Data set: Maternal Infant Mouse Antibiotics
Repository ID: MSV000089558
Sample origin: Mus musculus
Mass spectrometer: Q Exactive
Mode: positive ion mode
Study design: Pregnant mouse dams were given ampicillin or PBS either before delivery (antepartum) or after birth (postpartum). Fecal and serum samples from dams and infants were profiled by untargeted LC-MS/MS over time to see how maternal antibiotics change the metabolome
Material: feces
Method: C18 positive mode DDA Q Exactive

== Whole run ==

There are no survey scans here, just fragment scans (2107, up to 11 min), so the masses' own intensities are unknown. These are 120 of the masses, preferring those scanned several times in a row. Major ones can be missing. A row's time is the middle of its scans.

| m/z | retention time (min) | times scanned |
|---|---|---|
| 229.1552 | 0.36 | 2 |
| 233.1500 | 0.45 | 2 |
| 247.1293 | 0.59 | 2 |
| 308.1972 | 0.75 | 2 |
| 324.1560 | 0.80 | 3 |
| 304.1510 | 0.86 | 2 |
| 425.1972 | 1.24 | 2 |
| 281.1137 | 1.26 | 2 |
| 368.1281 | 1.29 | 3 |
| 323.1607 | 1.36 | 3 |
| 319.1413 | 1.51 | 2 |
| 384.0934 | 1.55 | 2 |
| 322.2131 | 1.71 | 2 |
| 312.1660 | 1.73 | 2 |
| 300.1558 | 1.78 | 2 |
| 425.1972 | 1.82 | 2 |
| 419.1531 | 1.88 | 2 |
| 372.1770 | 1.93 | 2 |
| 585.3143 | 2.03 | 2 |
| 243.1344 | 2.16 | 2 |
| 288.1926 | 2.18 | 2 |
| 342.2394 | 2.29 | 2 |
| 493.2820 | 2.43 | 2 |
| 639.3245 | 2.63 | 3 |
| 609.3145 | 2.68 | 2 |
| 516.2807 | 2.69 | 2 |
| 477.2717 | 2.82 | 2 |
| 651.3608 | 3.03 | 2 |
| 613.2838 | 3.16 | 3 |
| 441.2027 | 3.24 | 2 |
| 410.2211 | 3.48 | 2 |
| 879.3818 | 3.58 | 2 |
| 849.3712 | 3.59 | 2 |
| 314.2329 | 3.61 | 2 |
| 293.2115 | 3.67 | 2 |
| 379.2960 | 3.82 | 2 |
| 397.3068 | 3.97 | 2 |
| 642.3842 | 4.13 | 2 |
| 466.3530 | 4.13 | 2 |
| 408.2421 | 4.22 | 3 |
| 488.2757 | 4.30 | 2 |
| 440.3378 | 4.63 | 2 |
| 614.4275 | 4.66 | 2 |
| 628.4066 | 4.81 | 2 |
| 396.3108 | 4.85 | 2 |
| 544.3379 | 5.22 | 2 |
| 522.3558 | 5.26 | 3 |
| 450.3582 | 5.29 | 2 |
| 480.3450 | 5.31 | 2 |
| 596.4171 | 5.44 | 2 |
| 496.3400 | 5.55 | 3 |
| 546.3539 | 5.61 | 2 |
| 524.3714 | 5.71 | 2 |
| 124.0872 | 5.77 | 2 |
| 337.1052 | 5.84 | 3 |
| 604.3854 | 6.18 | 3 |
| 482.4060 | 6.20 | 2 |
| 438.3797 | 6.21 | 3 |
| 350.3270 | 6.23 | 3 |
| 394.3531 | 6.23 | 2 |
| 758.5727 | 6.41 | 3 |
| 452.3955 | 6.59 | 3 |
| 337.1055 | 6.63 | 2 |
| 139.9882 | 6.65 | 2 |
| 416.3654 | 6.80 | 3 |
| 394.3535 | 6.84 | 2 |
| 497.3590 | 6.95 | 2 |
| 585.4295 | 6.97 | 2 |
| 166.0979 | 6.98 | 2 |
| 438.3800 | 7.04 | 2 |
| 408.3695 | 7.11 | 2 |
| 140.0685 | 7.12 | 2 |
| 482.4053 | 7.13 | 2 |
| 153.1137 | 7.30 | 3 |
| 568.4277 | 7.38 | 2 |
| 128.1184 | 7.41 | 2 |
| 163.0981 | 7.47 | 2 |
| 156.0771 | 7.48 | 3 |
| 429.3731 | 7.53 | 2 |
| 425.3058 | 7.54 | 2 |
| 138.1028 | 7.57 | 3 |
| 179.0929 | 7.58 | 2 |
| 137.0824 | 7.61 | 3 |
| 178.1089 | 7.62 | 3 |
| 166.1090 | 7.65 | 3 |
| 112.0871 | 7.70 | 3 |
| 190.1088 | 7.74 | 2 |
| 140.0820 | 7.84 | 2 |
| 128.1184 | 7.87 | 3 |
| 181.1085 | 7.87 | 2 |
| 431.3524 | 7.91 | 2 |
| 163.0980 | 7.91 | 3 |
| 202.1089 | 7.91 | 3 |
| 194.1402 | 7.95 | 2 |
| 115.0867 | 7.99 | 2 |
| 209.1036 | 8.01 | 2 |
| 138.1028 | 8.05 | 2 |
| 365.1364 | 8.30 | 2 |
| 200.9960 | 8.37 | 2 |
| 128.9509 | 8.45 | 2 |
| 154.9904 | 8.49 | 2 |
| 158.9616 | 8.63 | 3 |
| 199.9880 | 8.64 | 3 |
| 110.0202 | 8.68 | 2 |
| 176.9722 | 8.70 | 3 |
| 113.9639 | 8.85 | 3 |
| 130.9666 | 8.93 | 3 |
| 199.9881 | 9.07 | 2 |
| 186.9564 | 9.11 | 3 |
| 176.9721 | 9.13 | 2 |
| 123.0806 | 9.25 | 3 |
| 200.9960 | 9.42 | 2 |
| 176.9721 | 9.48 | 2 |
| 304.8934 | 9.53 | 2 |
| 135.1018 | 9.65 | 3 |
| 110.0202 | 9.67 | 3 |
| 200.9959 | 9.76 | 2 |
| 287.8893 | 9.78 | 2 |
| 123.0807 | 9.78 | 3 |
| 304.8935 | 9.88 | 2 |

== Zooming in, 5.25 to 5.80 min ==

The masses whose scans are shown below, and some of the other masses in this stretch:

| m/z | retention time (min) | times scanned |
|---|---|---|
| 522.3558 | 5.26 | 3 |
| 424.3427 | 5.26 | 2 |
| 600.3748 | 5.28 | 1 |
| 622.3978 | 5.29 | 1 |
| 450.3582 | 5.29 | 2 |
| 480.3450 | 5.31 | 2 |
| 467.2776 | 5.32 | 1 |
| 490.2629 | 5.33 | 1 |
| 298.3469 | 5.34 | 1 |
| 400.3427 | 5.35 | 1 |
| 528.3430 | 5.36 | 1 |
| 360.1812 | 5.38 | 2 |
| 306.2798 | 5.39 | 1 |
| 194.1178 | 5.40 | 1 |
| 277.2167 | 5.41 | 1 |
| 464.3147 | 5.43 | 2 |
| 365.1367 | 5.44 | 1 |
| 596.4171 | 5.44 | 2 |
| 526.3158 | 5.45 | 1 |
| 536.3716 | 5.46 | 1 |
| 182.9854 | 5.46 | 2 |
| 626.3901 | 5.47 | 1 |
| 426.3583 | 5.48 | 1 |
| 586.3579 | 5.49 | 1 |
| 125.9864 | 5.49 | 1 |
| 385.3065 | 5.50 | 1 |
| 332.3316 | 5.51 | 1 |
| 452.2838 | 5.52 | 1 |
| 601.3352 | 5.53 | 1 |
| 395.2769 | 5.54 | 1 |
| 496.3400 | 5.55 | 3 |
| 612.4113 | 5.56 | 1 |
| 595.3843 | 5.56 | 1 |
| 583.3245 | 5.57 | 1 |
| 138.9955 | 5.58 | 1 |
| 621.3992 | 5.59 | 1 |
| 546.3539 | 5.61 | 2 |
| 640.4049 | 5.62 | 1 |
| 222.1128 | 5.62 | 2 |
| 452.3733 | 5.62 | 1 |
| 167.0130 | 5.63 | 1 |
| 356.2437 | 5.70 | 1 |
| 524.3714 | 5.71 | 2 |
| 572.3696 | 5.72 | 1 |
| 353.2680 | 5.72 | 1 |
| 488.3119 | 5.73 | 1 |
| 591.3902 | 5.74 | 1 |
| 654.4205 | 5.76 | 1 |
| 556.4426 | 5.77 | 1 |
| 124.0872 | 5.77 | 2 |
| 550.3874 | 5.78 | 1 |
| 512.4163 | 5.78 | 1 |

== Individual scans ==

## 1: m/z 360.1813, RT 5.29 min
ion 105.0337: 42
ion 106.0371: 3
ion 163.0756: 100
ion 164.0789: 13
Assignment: [M+NH4]+ of C20H22O5; best candidate, uncertain: Di(propylene glycol) dibenzoate, CC(COCC(C)OC(=O)c1ccccc1)OC(=O)c1ccccc1.
Fragment ions: 105.0337 C7H5O+; 163.0756 C10H11O2+
Candidates for C20H22O5 [M+NH4]+, with the chance of each: Di(propylene glycol) dibenzoate, CC(COCC(C)OC(=O)c1ccccc1)OC(=O)c1ccccc1 0.63; 2-(2-benzoyloxypropoxy)propyl benzoate, CC(COC(=O)c1ccccc1)OCC(C)OC(=O)c1ccccc1 0.14; 2-(1-benzoyloxypropan-2-yloxy)propyl benzoate, CC(COC(=O)c1ccccc1)OC(C)COC(=O)c1ccccc1 0.06; 3-(3-benzoyloxypropoxy)propyl benzoate, O=C(OCCCOCCCOC(=O)c1ccccc1)c1ccccc1 0.04; something else 0.13

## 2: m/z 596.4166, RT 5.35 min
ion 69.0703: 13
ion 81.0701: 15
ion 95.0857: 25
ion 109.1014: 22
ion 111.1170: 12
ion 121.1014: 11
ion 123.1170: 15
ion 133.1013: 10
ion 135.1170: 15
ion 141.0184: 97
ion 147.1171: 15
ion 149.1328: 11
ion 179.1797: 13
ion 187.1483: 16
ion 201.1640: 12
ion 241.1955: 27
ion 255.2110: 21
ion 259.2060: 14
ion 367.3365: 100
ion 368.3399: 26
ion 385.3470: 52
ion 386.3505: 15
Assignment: C33H58NO8+; most likely C33H54O8 as [M+NH4]+. No structure assigned.
Fragment ions: 69.0703 C5H9+; 81.0701 C6H9+; 95.0857 C7H11+; 109.1014 C8H13+; 111.1170 C8H15+; 121.1014 C9H13+; 123.1170 C9H15+; 133.1013 C10H13+; 135.1170 C10H15+; 141.0184 C6H5O4+; 147.1171 C11H15+; 149.1328 C11H17+; 179.1797 C13H23+; 187.1483 C14H19+; 201.1640 C15H21+; 241.1955 C18H25+; 255.2110 C19H27+; 259.2060 C18H27O+; 367.3365 C27H43+; 385.3470 C27H45O+

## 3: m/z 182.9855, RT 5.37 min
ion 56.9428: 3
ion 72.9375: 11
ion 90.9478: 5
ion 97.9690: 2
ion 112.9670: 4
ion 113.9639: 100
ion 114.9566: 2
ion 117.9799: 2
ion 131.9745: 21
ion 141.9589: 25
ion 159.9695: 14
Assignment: Likely inorganic or metal-containing ion.

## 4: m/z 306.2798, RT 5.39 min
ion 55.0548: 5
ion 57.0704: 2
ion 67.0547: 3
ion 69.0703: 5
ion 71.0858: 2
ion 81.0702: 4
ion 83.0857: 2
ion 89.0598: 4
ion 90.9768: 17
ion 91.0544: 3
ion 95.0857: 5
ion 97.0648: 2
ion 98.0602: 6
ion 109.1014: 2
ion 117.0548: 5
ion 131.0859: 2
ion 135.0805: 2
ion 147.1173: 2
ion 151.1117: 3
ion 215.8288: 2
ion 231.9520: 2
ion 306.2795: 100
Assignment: Tentative composition C20H36NO+.
Fragment ions: 55.0548 C4H7+; 57.0704 C4H9+; 67.0547 C5H7+; 69.0703 C5H9+; 71.0858 C5H11+; 81.0702 C6H9+; 83.0857 C6H11+; 91.0544 C7H7+; 95.0857 C7H11+; 97.0648 C6H9O+; 98.0602 C5H8NO+; 109.1014 C8H13+; 131.0859 C10H11+; 135.0805 C9H11O+; 147.1173 C11H15+; 151.1117 C10H15O+; 306.2795 C20H36NO+ precursor

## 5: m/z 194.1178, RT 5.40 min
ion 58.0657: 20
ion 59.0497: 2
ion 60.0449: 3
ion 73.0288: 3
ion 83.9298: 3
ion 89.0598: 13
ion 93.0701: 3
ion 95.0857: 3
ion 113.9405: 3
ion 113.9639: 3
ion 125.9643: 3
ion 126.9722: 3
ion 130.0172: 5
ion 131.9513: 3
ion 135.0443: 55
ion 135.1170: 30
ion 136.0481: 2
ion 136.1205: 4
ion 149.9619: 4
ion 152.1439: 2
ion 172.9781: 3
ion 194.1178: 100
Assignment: Tentative composition C11H16NO2+.
Fragment ions: 58.0657 C3H8N+; 59.0497 C3H7O+; 60.0449 C2H6NO+; 73.0288 C3H5O2+; 93.0701 C7H9+; 95.0857 C7H11+ loss of C4H5NO2; 135.0443 C8H7O2+ loss of C3H9N; 135.1170 C10H15+ loss of CHNO2; 194.1178 C11H16NO2+ precursor

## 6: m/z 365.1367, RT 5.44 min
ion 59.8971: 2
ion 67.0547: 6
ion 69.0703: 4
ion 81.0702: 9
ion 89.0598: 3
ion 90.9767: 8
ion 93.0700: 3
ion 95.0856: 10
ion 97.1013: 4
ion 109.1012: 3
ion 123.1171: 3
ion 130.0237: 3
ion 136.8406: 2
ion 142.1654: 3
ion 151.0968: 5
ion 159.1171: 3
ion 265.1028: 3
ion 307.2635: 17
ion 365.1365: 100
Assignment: C20H22NaO5+; most likely C20H22O5 as [M+Na]+. No structure assigned. A better scan would help confirm this.
Fragment ions: 67.0547 C5H7+; 69.0703 C5H9+; 81.0702 C6H9+; 93.0700 C7H9+; 95.0856 C7H11+; 97.1013 C7H13+; 109.1012 C8H13+; 123.1171 C9H15+; 151.0968 C6H15O4+; 159.1171 C12H15+; 365.1365 C20H22NaO5+ precursor

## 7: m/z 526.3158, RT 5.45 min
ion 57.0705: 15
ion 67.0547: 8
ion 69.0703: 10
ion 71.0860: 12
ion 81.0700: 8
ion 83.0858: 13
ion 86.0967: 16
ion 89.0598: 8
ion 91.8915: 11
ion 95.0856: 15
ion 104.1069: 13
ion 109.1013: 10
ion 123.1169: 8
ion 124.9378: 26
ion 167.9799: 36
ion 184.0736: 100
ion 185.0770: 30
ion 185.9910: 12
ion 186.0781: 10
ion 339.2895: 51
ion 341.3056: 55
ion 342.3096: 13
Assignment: Likely the lipid LPS 18:0 (C24H48NO9P, [M+H]+). A better scan would help confirm this.
Fragment ions: 57.0705 C4H9+; 67.0547 C5H7+; 69.0703 C5H9+; 71.0860 C5H11+; 81.0700 C6H9+; 83.0858 C6H11+; 86.0967 C5H12N+; 89.0598 C4H9O2+; 95.0856 C7H11+; 104.1069 C5H14NO+; 109.1013 C8H13+; 123.1169 C9H15+; 184.0736 C5H15NO4P+; 339.2895 C21H39O3+; 341.3056 C21H41O3+

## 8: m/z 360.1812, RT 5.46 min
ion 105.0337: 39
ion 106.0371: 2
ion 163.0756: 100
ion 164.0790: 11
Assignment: [M+NH4]+ of C20H22O5; best candidate, uncertain: Di(propylene glycol) dibenzoate, CC(COCC(C)OC(=O)c1ccccc1)OC(=O)c1ccccc1.
Fragment ions: 105.0337 C7H5O+; 163.0756 C10H11O2+
Candidates for C20H22O5 [M+NH4]+, with the chance of each: Di(propylene glycol) dibenzoate, CC(COCC(C)OC(=O)c1ccccc1)OC(=O)c1ccccc1 0.63; 2-(2-benzoyloxypropoxy)propyl benzoate, CC(COC(=O)c1ccccc1)OCC(C)OC(=O)c1ccccc1 0.14; 2-(1-benzoyloxypropan-2-yloxy)propyl benzoate, CC(COC(=O)c1ccccc1)OC(C)COC(=O)c1ccccc1 0.06; 3-(3-benzoyloxypropoxy)propyl benzoate, O=C(OCCCOCCCOC(=O)c1ccccc1)c1ccccc1 0.04; something else 0.13

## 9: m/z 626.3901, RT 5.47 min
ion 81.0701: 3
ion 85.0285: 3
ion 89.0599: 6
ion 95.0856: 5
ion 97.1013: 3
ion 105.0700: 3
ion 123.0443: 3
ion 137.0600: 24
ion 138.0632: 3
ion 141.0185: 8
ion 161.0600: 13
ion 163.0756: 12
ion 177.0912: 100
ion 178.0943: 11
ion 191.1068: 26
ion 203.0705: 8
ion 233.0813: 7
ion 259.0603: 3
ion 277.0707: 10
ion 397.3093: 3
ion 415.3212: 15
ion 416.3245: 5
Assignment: C33H56NO10+; most likely C33H52O10 as [M+NH4]+. No structure assigned.
Fragment ions: 89.0599 C4H9O2+; 95.0856 C7H11+; 137.0600 C8H9O2+; 141.0185 C6H5O4+; 161.0600 C10H9O2+; 163.0756 C10H11O2+; 177.0912 C11H13O2+; 191.1068 C12H15O2+; 203.0705 C12H11O3+; 233.0813 C13H13O4+; 277.0707 C14H13O6+; 415.3212 C27H43O3+

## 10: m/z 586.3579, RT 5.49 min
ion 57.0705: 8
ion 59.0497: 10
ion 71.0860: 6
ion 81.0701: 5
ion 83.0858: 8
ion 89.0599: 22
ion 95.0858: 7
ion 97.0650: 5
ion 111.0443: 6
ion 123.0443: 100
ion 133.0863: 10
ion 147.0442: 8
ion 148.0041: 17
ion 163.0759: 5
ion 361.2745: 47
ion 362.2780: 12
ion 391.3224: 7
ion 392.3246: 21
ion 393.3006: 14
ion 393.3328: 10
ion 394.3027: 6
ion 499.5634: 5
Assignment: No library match. No formula scored well. By mass alone: 133.0863 C6H13O3+, 123.0443 C7H7O2+, 111.0443 C6H7O2+, 95.0858 C7H11+, 89.0599 C4H9O2+, 83.0858 C6H11+, 81.0701 C6H9+, 71.0860 C5H11+, 59.0497 C3H7O+, 57.0705 C4H9+. Often a marker: 89.0599 (polyethylene glycol unit); isomers are possible.

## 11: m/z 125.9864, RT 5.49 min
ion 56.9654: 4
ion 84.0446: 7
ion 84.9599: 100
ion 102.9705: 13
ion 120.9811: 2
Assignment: Reads as calcium adduct ion (CaC3H4NO2+).

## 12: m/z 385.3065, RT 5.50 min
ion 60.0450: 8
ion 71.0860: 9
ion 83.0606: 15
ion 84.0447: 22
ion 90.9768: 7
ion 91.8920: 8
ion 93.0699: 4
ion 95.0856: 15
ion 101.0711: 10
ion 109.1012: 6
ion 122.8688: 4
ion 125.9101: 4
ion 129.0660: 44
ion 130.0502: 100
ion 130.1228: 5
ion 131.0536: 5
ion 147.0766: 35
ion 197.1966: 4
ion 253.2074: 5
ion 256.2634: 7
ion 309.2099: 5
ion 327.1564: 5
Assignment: Likely Gln-C16:0, CCCCCCCCCCCCCCCC(=O)NC(CCC(N)=O)C(=O)O or a close isomer (C21H40N2O4, [M+H]+).
Fragment ions: 60.0450 C2H6NO+; 71.0860 C5H11+; 83.0606 C4H7N2+; 84.0447 C4H6NO+; 95.0856 C7H11+; 101.0711 C4H9N2O+; 109.1012 C8H13+; 129.0660 C5H9N2O2+; 130.0502 C5H8NO3+; 130.1228 C7H16NO+; 147.0766 C5H11N2O3+; 256.2634 C16H34NO+

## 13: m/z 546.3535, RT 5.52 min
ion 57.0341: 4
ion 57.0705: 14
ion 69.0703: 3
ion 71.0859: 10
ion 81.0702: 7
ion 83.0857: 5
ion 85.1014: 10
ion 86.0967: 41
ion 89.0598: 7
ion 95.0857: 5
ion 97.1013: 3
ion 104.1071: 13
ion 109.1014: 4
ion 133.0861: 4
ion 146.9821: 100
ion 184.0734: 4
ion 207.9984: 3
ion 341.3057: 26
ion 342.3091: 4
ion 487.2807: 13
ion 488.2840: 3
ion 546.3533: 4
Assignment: C26H54NNaO7P+; most likely C26H54NO7P as [M+Na]+. No structure assigned. Class: Glycerophospholipids.
Fragment ions: 57.0705 C4H9+; 71.0859 C5H11+; 81.0702 C6H9+; 83.0857 C6H11+; 85.1014 C6H13+; 86.0967 C5H12N+; 95.0857 C7H11+; 104.1071 C5H14NO+; 146.9821 C2H5NaO4P+; 341.3057 C21H41O3+; 487.2807 C23H45NaO7P+ loss of C3H9N; 546.3533 C26H54NNaO7P+ precursor

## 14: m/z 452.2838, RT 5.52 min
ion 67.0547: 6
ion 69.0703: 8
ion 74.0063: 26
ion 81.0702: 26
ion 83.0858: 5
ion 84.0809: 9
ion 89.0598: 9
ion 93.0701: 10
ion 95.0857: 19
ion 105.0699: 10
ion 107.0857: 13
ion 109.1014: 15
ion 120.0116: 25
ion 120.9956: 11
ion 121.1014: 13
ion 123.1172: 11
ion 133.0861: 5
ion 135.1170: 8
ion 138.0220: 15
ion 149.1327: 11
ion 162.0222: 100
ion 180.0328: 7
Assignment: [M+H]+ of C25H41NO4S; best candidate, uncertain: CC(=O)NC(CS(=O)CC=C(C)CCC=C(C)CCC=C(C)CCC=C(C)C)C(=O)O.
Fragment ions: 67.0547 C5H7+; 69.0703 C5H9+; 74.0063 C2H4NS+; 81.0702 C6H9+; 83.0858 C6H11+; 84.0809 C5H10N+; 93.0701 C7H9+; 95.0857 C7H11+; 105.0699 C8H9+; 107.0857 C8H11+; 109.1014 C8H13+; 120.0116 C3H6NO2S+; 120.9956 C3H5O3S+; 121.1014 C9H13+; 123.1172 C9H15+; 135.1170 C10H15+; 138.0220 C3H8NO3S+; 149.1327 C11H17+; 162.0222 C5H8NO3S+; 180.0328 C5H10NO4S+
Candidates for C25H41NO4S [M+H]+, with the chance of each: CC(=O)NC(CS(=O)CC=C(C)CCC=C(C)CCC=C(C)CCC=C(C)C)C(=O)O 0.52; something else 0.48

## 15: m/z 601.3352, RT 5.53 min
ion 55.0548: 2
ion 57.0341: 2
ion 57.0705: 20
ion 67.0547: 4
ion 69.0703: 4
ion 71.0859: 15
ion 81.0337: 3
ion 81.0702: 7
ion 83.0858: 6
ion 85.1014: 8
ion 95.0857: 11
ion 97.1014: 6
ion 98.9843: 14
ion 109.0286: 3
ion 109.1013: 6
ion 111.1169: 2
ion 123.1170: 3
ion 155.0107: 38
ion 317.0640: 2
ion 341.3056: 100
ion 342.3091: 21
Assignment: Likely the lipid LPI 18:0 (C27H53O12P, [M+H]+).
Fragment ions: 57.0705 C4H9+; 67.0547 C5H7+; 69.0703 C5H9+; 71.0859 C5H11+; 81.0702 C6H9+; 83.0858 C6H11+; 85.1014 C6H13+; 95.0857 C7H11+; 97.1014 C7H13+; 98.9843 H4O4P+; 109.1013 C8H13+; 155.0107 C3H8O5P+; 341.3056 C21H41O3+

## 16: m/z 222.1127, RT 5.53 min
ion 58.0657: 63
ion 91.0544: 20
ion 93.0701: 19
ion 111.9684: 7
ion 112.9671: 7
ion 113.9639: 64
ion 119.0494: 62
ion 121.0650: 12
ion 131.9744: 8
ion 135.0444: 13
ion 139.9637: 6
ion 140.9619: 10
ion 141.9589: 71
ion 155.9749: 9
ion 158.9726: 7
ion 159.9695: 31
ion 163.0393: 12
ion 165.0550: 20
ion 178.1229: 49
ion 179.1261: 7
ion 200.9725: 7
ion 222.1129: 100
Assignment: Tentative composition C12H16NO3+.
Fragment ions: 58.0657 C3H8N+; 91.0544 C7H7+; 93.0701 C7H9+; 119.0494 C8H7O+; 121.0650 C8H9O+; 135.0444 C8H7O2+ loss of C4H9NO; 163.0393 C9H7O3+ loss of C3H9N; 165.0550 C9H9O3+ loss of C3H7N; 178.1229 C11H16NO+ loss of CO2; 222.1129 C12H16NO3+ precursor

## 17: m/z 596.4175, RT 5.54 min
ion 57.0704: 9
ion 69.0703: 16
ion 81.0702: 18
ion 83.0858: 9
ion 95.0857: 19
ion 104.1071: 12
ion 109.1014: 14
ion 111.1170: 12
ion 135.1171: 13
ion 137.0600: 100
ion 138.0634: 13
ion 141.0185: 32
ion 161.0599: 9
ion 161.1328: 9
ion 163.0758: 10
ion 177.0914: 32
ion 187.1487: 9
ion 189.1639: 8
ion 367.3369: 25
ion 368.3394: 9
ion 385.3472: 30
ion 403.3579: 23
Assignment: Tentative composition C33H58NO8+. A better scan would help confirm this.
Fragment ions: 57.0704 C4H9+; 69.0703 C5H9+; 81.0702 C6H9+; 83.0858 C6H11+; 95.0857 C7H11+; 109.1014 C8H13+; 111.1170 C8H15+; 135.1171 C10H15+; 137.0600 C8H9O2+; 141.0185 C6H5O4+; 161.0599 C10H9O2+; 161.1328 C12H17+; 163.0758 C10H11O2+; 177.0914 C11H13O2+; 187.1487 C14H19+; 189.1639 C14H21+; 367.3369 C27H43+; 385.3472 C27H45O+; 403.3579 C27H47O2+

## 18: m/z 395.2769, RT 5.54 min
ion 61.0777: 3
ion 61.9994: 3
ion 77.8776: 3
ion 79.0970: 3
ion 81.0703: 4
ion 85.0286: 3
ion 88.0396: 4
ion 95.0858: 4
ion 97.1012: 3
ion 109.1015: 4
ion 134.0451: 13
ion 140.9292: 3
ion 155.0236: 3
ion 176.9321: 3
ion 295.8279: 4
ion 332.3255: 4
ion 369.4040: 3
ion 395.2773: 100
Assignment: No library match. No formula scored well. By mass alone: 109.1015 C8H13+, 97.1012 C7H13+, 95.0858 C7H11+, 88.0396 C3H6NO2+, 85.0286 C4H5O2+, 81.0703 C6H9+.

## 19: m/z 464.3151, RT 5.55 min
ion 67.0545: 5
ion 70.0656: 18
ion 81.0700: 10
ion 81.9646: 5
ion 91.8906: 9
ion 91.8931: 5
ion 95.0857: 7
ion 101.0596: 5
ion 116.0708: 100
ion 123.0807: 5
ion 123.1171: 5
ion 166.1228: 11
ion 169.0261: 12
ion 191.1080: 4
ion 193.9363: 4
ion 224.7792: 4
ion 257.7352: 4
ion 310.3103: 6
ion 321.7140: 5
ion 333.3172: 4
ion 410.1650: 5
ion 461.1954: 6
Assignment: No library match. Formula candidates: C23H47NO6P+, score 0.32. By mass alone: 166.1228 C10H16NO+, 123.1171 C9H15+, 116.0708 C5H10NO2+, 95.0857 C7H11+, 81.0700 C6H9+, 70.0656 C4H8N+, 67.0545 C5H7+. Often a marker: 70.0656 (proline immonium); isomers are possible.

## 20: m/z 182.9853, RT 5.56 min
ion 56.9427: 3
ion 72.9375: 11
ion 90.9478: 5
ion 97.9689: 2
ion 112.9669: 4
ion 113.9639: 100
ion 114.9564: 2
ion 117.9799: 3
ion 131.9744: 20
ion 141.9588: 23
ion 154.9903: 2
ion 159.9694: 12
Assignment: Likely inorganic or metal-containing ion.

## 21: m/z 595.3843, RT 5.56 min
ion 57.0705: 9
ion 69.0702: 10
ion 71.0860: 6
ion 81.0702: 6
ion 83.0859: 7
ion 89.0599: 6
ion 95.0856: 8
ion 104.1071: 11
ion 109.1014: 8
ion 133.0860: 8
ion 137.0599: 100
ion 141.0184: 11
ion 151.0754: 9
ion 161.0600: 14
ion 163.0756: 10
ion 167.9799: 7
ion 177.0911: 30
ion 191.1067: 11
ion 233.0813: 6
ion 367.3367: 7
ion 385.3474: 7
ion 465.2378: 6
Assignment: Tentative composition C31H56NaO9+. This ion alone may not settle the call.
Fragment ions: 57.0705 C4H9+; 69.0702 C5H9+; 71.0860 C5H11+; 81.0702 C6H9+; 83.0859 C6H11+; 95.0856 C7H11+; 109.1014 C8H13+; 137.0599 C8H9O2+; 141.0184 C6H5O4+; 151.0754 C9H11O2+; 161.0600 C10H9O2+; 163.0756 C10H11O2+; 177.0911 C11H13O2+; 191.1067 C12H15O2+; 233.0813 C13H13O4+; 385.3474 C27H45O+

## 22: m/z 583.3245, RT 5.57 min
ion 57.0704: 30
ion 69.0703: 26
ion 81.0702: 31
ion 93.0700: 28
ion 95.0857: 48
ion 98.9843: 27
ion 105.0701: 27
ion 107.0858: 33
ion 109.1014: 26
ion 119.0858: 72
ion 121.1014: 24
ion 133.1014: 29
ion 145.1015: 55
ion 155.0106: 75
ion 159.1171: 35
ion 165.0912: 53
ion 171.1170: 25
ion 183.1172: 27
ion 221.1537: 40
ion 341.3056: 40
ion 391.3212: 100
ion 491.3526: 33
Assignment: Likely the lipid LPI 18:0 (C27H53O12P, [M+H-H2O]+). A better scan would help confirm this.
Fragment ions: 57.0704 C4H9+; 69.0703 C5H9+; 81.0702 C6H9+; 93.0700 C7H9+; 95.0857 C7H11+; 98.9843 H4O4P+; 105.0701 C8H9+; 107.0858 C8H11+; 109.1014 C8H13+; 119.0858 C9H11+; 121.1014 C9H13+; 133.1014 C10H13+; 145.1015 C11H13+; 155.0106 C3H8O5P+; 159.1171 C12H15+; 165.0912 C10H13O2+; 171.1170 C13H15+; 183.1172 C14H15+; 221.1537 C14H21O2+; 341.3056 C21H41O3+; 391.3212 C25H43O3+

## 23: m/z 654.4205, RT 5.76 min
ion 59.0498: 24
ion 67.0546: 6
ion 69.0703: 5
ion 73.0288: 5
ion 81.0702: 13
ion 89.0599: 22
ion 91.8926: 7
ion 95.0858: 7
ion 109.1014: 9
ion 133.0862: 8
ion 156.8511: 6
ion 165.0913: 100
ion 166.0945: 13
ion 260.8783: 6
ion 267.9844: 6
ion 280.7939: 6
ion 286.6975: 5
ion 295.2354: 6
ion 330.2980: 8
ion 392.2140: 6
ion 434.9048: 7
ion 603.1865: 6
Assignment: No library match. No formula scored well. By mass alone: 165.0913 C10H13O2+, 133.0862 C6H13O3+, 109.1014 C8H13+, 95.0858 C7H11+, 89.0599 C4H9O2+, 81.0702 C6H9+, 73.0288 C3H5O2+, 69.0703 C5H9+, 67.0546 C5H7+, 59.0498 C3H7O+. Often a marker: 89.0599 (polyethylene glycol unit); isomers are possible.

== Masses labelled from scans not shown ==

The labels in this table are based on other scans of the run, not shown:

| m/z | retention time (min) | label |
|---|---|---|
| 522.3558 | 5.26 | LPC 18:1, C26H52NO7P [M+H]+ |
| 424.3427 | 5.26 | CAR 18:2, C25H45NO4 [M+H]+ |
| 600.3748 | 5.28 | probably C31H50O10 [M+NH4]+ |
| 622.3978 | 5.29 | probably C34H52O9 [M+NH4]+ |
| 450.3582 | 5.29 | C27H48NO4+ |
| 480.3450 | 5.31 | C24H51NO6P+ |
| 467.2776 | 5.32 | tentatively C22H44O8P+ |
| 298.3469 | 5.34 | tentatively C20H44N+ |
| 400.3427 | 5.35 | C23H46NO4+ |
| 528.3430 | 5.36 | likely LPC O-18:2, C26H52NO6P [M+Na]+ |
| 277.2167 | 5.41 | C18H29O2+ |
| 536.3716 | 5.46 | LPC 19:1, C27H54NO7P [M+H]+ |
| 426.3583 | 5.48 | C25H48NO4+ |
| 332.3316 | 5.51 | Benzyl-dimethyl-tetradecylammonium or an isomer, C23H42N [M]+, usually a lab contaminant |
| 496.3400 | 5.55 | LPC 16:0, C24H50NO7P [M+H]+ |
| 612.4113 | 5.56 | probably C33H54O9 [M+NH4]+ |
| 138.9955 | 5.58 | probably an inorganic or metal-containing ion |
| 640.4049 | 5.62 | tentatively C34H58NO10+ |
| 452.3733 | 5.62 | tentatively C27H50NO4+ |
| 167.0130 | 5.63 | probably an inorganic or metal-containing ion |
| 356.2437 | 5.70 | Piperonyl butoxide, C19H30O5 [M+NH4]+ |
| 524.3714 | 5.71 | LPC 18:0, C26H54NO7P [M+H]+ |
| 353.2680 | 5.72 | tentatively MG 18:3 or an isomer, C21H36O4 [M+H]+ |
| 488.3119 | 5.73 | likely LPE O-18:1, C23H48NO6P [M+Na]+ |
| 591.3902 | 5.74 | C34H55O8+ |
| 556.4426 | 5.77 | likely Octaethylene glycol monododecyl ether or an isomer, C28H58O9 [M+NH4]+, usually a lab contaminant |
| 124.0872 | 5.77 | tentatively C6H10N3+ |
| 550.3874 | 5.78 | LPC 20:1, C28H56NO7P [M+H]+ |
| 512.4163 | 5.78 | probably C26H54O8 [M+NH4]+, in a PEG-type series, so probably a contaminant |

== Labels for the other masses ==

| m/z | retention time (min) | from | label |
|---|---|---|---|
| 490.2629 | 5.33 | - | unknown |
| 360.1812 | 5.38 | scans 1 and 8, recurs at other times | tentatively Di(propylene glycol) dibenzoate, C20H22O5 [M+NH4]+, usually a lab contaminant (perhaps background, or a peak's tail) |
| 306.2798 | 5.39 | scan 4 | tentatively C20H36NO+ |
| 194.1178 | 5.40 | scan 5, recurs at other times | tentatively C11H16NO2+ (perhaps background, or a peak's tail) |
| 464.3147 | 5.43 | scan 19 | unknown |
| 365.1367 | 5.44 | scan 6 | probably C20H22O5 [M+Na]+ |
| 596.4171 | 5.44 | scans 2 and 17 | probably C33H54O8 [M+NH4]+ |
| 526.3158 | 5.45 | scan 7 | likely LPS 18:0, C24H48NO9P [M+H]+ |
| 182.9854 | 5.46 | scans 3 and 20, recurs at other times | probably an inorganic or metal-containing ion (perhaps background, or a peak's tail) |
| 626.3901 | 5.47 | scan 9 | probably C33H52O10 [M+NH4]+ |
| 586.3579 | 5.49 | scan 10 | unknown |
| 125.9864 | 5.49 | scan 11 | probably a calcium adduct ion |
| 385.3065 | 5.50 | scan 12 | likely Gln-C16:0 or an isomer, C21H40N2O4 [M+H]+ |
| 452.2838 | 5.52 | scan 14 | tentatively CC(=O)NC(CS(=O)CC=C(C)CCC=C(C)CCC=C(C)CCC=C(C)C)C(=O)O, C25H41NO4S [M+H]+ |
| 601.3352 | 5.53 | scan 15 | likely LPI 18:0, C27H53O12P [M+H]+ |
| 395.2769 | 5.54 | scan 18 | unknown |
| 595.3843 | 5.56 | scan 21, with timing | tentatively C31H56NaO9+, though it may just be [M+H]+ of the molecule that gives 612.4113 (C33H54O9) |
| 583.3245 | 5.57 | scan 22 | likely LPI 18:0, C27H53O12P [M+H-H2O]+ |
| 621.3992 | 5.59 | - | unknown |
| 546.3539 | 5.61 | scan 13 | probably C26H54NO7P [M+Na]+ |
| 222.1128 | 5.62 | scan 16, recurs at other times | tentatively C12H16NO3+ (perhaps background, or a peak's tail) |
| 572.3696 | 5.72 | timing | probably [M+Na]+ of the molecule that gives 550.3874 (LPC 20:1) |
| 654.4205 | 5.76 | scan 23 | unknown |

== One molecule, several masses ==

- At 5.78 min, 2 masses probably come from one molecule, LPC 20:1 (C28H56NO7P): 550.3874 [M+H]+ and 572.3696 [M+Na]+.